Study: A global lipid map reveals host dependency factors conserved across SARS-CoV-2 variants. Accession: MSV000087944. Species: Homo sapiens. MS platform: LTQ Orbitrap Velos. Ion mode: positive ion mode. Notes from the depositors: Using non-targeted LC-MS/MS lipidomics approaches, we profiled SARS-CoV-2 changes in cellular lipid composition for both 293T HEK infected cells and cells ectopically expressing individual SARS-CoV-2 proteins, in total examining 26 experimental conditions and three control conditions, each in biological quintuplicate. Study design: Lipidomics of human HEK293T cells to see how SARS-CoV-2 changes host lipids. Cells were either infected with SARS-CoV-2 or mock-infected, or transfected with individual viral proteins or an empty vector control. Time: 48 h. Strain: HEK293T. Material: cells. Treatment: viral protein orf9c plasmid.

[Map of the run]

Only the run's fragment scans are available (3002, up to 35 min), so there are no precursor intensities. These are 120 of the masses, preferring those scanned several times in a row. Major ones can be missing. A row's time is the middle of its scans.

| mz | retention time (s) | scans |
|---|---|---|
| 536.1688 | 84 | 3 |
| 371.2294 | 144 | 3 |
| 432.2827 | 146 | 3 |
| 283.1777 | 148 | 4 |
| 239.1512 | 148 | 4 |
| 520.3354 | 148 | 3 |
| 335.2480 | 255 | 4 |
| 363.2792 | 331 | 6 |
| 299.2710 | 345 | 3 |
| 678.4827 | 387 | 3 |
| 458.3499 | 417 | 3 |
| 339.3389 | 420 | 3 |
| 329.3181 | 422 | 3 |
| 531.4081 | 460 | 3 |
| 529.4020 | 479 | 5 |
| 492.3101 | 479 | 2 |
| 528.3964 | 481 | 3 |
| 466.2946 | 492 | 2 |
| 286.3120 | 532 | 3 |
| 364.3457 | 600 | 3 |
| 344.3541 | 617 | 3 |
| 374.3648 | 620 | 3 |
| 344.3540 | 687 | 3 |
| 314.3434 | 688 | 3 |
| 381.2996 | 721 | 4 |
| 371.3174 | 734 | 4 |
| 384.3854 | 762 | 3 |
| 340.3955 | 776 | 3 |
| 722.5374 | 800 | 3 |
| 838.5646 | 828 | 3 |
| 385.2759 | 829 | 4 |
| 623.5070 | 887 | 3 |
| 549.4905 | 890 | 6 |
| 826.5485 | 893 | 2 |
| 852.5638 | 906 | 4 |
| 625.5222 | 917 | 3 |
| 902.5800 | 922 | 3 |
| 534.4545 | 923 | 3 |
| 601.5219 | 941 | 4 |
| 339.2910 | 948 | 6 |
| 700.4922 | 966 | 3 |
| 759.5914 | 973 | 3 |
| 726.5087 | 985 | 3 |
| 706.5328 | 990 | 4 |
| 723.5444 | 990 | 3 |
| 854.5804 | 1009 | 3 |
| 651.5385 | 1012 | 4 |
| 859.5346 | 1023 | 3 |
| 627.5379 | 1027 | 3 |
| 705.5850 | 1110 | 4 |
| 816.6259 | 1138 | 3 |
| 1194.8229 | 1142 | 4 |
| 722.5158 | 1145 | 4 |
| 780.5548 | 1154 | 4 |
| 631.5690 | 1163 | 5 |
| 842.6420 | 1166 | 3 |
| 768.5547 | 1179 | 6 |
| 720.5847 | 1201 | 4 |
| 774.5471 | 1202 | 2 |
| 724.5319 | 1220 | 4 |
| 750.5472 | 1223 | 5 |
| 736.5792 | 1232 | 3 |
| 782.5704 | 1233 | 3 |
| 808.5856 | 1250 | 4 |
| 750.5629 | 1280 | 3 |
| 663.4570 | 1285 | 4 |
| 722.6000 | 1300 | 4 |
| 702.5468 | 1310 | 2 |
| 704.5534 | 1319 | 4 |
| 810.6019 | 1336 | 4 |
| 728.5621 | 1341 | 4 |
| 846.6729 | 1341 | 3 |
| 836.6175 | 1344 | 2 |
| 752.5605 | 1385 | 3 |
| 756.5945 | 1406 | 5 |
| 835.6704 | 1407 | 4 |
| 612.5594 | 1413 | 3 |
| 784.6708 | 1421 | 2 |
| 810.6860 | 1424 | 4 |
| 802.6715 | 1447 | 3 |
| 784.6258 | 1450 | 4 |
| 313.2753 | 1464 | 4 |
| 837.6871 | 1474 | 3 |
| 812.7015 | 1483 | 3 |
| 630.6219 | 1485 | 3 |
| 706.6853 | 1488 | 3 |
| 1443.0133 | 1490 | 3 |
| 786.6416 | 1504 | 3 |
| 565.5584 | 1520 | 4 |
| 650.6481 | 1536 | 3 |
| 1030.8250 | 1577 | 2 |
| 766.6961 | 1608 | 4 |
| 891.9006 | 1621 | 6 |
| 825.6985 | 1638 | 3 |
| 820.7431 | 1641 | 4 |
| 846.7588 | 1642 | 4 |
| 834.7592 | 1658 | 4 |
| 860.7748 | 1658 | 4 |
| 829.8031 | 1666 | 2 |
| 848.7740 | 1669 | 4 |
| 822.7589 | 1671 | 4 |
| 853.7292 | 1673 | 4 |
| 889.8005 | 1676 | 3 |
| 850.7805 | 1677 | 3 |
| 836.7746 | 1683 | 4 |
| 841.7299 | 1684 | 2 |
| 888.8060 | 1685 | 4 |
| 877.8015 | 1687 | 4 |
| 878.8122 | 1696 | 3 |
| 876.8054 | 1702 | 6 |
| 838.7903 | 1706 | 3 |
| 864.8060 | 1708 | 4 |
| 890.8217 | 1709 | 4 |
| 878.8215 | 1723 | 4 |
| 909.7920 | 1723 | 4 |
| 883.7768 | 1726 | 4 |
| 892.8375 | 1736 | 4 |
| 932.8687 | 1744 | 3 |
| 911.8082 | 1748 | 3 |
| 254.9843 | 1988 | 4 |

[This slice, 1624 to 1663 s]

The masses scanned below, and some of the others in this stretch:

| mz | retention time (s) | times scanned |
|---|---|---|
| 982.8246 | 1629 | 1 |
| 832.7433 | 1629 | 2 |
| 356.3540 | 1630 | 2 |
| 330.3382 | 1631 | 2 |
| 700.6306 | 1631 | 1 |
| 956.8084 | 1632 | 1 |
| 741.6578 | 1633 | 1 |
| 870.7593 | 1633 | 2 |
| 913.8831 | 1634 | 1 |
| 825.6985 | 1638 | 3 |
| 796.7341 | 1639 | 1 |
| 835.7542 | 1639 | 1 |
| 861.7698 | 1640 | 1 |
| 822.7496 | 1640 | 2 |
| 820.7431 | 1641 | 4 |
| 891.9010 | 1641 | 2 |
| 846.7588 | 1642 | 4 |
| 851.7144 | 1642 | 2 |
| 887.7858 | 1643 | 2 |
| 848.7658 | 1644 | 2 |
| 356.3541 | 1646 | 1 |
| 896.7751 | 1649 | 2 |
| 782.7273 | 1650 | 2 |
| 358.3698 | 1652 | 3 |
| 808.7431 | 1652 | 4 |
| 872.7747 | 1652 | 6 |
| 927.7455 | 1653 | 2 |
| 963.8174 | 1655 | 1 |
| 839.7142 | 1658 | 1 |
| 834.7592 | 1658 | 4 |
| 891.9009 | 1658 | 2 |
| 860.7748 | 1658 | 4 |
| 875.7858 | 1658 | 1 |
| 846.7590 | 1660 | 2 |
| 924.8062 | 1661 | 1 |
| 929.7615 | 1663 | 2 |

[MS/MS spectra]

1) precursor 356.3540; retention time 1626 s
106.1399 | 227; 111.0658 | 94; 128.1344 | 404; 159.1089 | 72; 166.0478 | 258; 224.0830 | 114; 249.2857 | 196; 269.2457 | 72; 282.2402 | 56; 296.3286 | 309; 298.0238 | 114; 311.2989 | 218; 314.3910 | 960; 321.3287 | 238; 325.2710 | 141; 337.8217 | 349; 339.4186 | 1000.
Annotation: Ion formula probably C22H46NO2+. Some main peaks are unassigned, so the spectrum may be mixed.

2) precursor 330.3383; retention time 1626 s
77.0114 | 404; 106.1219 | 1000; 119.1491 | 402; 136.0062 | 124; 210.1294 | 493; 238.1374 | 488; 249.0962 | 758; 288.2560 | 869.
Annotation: Ion formula probably C20H44NO2+. Some main peaks are unassigned, so the spectrum may be mixed.

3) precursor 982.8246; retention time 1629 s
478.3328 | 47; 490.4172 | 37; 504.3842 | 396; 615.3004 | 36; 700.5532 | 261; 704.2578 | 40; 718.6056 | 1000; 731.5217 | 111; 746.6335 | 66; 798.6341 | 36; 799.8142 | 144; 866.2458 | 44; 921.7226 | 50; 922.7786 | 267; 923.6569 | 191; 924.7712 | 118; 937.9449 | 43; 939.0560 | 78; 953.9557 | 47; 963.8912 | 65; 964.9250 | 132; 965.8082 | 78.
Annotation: Tentatively the lipid PC 50:2 (C58H112NO8P, [M+H]+). Another ion of the same compound would help confirm this.
Peak formulas, by exact mass:
922.7786 = C56H107O7P+•
718.6056 = C45H83O4P+•
504.3842 = C27H55NO5P+
478.3328 = C24H49NO6P+

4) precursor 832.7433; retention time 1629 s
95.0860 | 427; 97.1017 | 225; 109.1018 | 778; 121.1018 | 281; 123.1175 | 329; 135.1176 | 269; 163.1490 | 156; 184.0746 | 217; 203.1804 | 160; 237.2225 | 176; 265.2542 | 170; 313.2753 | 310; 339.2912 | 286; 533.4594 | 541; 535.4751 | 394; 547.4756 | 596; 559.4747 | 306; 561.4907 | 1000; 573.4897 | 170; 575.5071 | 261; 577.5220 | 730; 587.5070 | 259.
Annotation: triacylglycerol; TG 49:3; C52H94O6; [M+NH4]+. Only the total of carbons and double bonds is known.
Peak formulas, by exact mass:
587.5070 = C38H67O4+
577.5220 = C37H69O4+
575.5071 = C37H67O4+
573.4897 = C37H65O4+
561.4907 = C36H65O4+
559.4747 = C36H63O4+
547.4756 = C35H63O4+
535.4751 = C34H63O4+
533.4594 = C34H61O4+
339.2912 = C21H39O3+
313.2753 = C19H37O3+
265.2542 = C18H33O+
237.2225 = C16H29O+
203.1804 = C15H23+
163.1490 = C12H19+
135.1176 = C10H15+
123.1175 = C9H15+
121.1018 = C9H13+
109.1018 = C8H13+
97.1017 = C7H13+
95.0860 = C7H11+

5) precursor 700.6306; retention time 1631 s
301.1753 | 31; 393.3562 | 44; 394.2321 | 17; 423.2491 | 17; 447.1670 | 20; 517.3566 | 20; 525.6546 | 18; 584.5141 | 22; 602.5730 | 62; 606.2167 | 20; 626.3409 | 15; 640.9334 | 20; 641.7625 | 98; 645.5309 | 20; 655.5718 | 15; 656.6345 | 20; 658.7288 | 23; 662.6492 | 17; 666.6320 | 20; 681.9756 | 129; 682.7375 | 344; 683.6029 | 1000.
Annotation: Ion formula probably C42H86NO4S+.
Peak formulas, by exact mass:
683.6029 = C42H83O4S+ (NH3 lost)
602.5730 = C40H76NS+

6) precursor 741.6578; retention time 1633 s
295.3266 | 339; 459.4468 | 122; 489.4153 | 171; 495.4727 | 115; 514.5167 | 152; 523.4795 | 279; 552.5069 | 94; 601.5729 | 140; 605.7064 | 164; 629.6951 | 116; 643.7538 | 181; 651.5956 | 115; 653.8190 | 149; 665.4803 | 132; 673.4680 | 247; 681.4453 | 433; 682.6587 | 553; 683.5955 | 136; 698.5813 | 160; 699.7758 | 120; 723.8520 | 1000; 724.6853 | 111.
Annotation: Ion formula probably C44H89N2O4S+. Another ion of the same compound would help confirm this.

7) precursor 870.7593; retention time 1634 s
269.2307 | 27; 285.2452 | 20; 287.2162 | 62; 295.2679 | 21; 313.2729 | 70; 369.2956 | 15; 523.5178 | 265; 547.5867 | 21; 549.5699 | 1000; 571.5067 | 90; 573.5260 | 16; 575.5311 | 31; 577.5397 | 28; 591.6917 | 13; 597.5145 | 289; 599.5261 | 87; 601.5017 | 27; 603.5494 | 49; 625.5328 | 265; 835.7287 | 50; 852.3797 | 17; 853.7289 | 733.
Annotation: The ion is C55H100NO6+.

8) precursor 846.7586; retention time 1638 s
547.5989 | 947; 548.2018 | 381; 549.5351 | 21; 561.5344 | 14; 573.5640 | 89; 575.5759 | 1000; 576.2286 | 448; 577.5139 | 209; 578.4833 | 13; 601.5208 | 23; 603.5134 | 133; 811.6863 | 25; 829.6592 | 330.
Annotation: The ion is C53H100NO6+. This scan alone may not settle the call.

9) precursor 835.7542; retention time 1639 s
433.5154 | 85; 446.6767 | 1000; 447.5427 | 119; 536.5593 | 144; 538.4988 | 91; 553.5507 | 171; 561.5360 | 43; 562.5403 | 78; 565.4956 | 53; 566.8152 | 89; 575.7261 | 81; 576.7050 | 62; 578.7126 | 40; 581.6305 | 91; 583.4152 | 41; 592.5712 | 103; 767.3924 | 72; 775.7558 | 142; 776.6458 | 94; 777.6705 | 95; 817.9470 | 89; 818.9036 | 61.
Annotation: Ion formula probably C51H99N2O6+. Another ion of the same compound would help confirm this. Some main peaks are unassigned, so the spectrum may be mixed.

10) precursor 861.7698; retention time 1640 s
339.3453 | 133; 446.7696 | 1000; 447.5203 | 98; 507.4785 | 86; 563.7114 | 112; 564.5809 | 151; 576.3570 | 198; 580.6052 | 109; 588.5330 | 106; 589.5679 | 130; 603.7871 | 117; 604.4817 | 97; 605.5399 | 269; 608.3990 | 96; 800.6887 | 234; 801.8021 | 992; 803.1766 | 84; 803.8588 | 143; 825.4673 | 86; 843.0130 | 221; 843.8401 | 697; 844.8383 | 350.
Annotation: Ion formula probably C53H101N2O6+. Another ion of the same compound would help confirm this. Some main peaks are unassigned, so the spectrum may be mixed.

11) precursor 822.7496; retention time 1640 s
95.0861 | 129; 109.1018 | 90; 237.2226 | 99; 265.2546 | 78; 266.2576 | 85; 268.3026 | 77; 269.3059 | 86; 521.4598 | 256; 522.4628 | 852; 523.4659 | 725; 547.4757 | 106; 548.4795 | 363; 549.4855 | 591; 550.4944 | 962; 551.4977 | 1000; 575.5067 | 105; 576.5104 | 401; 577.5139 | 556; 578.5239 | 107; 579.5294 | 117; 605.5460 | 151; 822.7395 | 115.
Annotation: Ion formula probably C51H98NO6+. The selected precursor is its M+2 isotope peak.

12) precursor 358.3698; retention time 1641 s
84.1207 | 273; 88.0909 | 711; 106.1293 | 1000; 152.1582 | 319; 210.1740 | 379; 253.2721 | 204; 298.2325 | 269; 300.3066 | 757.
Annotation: Ion formula probably C22H48NO2+.

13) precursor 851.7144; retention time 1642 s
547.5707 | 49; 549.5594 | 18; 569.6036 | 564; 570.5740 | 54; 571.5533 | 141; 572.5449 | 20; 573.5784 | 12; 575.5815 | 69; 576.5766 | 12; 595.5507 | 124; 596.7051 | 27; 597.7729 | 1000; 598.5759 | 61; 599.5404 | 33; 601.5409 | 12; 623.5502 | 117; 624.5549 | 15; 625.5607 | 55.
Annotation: The ion is C53H96NaO6+. This scan alone may not settle the call. Some main peaks are unassigned, so the spectrum may be mixed.

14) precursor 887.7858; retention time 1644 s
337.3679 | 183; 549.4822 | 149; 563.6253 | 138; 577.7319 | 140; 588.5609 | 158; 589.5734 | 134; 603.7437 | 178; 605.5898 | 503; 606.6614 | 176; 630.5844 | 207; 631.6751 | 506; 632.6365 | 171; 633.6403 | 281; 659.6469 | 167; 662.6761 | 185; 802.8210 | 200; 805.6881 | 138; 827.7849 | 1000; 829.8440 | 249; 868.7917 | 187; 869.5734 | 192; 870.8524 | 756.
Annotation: The ion is C55H103N2O6+. Another ion of the same compound would help confirm this.

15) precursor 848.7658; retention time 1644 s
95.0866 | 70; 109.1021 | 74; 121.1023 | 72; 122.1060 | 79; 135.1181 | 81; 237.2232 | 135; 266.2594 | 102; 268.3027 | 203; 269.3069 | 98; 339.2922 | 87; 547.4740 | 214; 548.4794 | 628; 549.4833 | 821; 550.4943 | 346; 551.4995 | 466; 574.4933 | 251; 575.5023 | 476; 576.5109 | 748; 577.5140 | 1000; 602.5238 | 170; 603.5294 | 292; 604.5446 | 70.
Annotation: Ion formula probably C53H100NO6+. The selected precursor is its M+2 isotope peak.

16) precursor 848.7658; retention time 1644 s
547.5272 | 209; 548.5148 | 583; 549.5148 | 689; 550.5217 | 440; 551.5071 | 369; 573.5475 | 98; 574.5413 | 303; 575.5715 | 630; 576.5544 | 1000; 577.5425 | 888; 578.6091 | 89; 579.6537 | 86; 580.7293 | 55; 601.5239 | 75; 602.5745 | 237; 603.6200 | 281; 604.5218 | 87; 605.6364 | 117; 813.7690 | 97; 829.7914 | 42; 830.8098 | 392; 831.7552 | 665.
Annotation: Ion formula probably C53H100NO6+. The selected precursor is its M+2 isotope peak.

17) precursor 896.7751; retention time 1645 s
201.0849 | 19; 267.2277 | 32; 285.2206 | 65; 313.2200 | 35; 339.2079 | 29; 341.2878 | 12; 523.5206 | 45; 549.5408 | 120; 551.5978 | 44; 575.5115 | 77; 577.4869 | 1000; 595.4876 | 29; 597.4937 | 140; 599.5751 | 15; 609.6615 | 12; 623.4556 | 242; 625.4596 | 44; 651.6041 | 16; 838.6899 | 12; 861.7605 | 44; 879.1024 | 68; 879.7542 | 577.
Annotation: Ion formula probably C57H102NO6+.

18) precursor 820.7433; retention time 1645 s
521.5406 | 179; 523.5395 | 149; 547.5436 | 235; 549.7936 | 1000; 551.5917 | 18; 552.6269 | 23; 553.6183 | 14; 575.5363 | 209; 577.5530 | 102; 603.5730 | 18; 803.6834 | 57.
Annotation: The ion is C51H98NO6+. This scan alone may not settle the call. Some main peaks are unassigned, so the spectrum may be mixed.

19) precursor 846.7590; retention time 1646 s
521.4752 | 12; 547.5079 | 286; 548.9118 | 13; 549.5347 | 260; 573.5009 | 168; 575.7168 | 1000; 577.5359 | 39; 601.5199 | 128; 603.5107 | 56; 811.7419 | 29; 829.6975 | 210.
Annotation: Ion formula probably C53H100NO6+.

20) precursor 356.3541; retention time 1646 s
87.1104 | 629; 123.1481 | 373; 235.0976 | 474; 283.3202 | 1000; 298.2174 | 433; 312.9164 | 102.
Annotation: The ion is C22H46NO2+.

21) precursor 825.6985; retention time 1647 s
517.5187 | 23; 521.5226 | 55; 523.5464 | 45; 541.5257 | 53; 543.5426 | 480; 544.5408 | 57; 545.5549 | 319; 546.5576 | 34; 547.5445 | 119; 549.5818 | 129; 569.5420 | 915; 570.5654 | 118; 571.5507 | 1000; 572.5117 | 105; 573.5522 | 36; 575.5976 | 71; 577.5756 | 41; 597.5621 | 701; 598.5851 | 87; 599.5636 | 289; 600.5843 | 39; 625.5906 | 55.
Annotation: The ion is C51H94NaO6+. This scan alone may not settle the call.

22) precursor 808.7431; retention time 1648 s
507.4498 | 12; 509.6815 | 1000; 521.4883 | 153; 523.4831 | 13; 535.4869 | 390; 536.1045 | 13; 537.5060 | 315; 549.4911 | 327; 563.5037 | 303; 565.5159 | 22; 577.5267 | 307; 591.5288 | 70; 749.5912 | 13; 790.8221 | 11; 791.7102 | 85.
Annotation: The ion is C50H98NO6+.

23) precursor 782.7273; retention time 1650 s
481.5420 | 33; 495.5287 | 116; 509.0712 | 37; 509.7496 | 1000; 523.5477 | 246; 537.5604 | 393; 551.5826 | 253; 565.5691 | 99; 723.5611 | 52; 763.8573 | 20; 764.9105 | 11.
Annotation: Ion formula probably C48H96NO6+. Some main peaks are unassigned, so the spectrum may be mixed.

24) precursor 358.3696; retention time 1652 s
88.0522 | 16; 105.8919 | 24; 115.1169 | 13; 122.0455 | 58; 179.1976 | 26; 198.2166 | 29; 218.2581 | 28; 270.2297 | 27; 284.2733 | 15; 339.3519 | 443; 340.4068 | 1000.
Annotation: The ion is C22H48NO2+. This scan alone may not settle the call.

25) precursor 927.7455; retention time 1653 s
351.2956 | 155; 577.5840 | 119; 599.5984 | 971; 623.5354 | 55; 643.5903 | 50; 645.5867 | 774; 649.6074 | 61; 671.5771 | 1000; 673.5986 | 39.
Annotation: Ion formula probably C59H100NaO6+.
Peak formulas, by exact mass:
671.5771 = C45H76NaO2+
645.5867 = C42H77O4+
643.5903 = C39H79O6+

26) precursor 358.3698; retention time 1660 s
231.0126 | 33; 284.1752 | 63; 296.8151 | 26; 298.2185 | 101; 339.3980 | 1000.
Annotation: The ion is C22H48NO2+.

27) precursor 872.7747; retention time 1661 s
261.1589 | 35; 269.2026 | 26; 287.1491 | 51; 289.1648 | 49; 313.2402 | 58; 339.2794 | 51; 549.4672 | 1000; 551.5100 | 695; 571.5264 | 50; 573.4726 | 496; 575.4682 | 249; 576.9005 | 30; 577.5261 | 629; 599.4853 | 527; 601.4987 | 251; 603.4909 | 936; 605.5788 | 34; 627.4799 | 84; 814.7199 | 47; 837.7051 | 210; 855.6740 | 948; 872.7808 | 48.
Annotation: Ion formula probably C55H102NO6+.

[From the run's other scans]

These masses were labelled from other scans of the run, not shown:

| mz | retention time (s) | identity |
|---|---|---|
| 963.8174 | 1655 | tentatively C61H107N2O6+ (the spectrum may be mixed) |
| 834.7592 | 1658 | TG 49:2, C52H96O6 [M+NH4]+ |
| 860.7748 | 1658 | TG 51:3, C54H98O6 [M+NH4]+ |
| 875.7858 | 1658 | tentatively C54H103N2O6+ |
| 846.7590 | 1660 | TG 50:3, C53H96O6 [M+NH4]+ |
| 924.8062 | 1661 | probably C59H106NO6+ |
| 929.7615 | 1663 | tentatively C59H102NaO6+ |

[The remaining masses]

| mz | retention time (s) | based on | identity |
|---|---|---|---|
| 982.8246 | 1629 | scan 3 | tentatively PC 50:2, C58H112NO8P [M+H]+ |
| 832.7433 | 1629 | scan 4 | TG 49:3, C52H94O6 [M+NH4]+ |
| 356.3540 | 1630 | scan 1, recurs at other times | tentatively C22H46NO2+ (the spectrum may be mixed) (perhaps background, or a peak's tail) |
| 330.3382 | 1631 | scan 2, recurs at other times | tentatively C20H44NO2+ (the spectrum may be mixed) (perhaps background, or a peak's tail) |
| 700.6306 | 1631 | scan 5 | tentatively C42H86NO4S+ |
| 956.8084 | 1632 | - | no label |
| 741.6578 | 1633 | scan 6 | tentatively C44H89N2O4S+ |
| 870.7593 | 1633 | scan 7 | probably C55H100NO6+ |
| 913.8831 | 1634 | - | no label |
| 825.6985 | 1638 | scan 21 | probably C51H94NaO6+ |
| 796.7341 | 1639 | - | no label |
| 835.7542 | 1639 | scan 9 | tentatively C51H99N2O6+ (the spectrum may be mixed) |
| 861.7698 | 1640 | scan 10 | tentatively C53H101N2O6+ (the spectrum may be mixed) |
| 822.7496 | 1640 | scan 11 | perhaps an isotope peak of C51H98NO6+ |
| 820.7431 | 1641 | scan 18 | probably C51H98NO6+ (the spectrum may be mixed) |
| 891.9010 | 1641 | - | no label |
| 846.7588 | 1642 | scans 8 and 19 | probably C53H100NO6+ |
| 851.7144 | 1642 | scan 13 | probably C53H96NaO6+ (the spectrum may be mixed) |
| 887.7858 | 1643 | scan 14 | probably C55H103N2O6+ |
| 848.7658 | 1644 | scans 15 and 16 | perhaps an isotope peak of C53H100NO6+ |
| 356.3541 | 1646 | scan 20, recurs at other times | probably C22H46NO2+ (perhaps background, or a peak's tail) |
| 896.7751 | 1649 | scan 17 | tentatively C57H102NO6+ |
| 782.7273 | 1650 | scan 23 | tentatively C48H96NO6+ (the spectrum may be mixed) |
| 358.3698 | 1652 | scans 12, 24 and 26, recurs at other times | tentatively C22H48NO2+ (perhaps background, or a peak's tail) |
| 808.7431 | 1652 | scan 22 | probably C50H98NO6+ |
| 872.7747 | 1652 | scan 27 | tentatively C55H102NO6+ |
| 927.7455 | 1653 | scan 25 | tentatively C59H100NaO6+ |
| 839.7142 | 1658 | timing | probably [M+Na]+ of the molecule that gives 834.7592 (TG 49:2) |
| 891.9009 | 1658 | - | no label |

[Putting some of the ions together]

- At 1658 s, 2 masses probably come from one molecule, TG 49:2 (C52H96O6): 834.7592 [M+NH4]+ and 839.7142 [M+Na]+.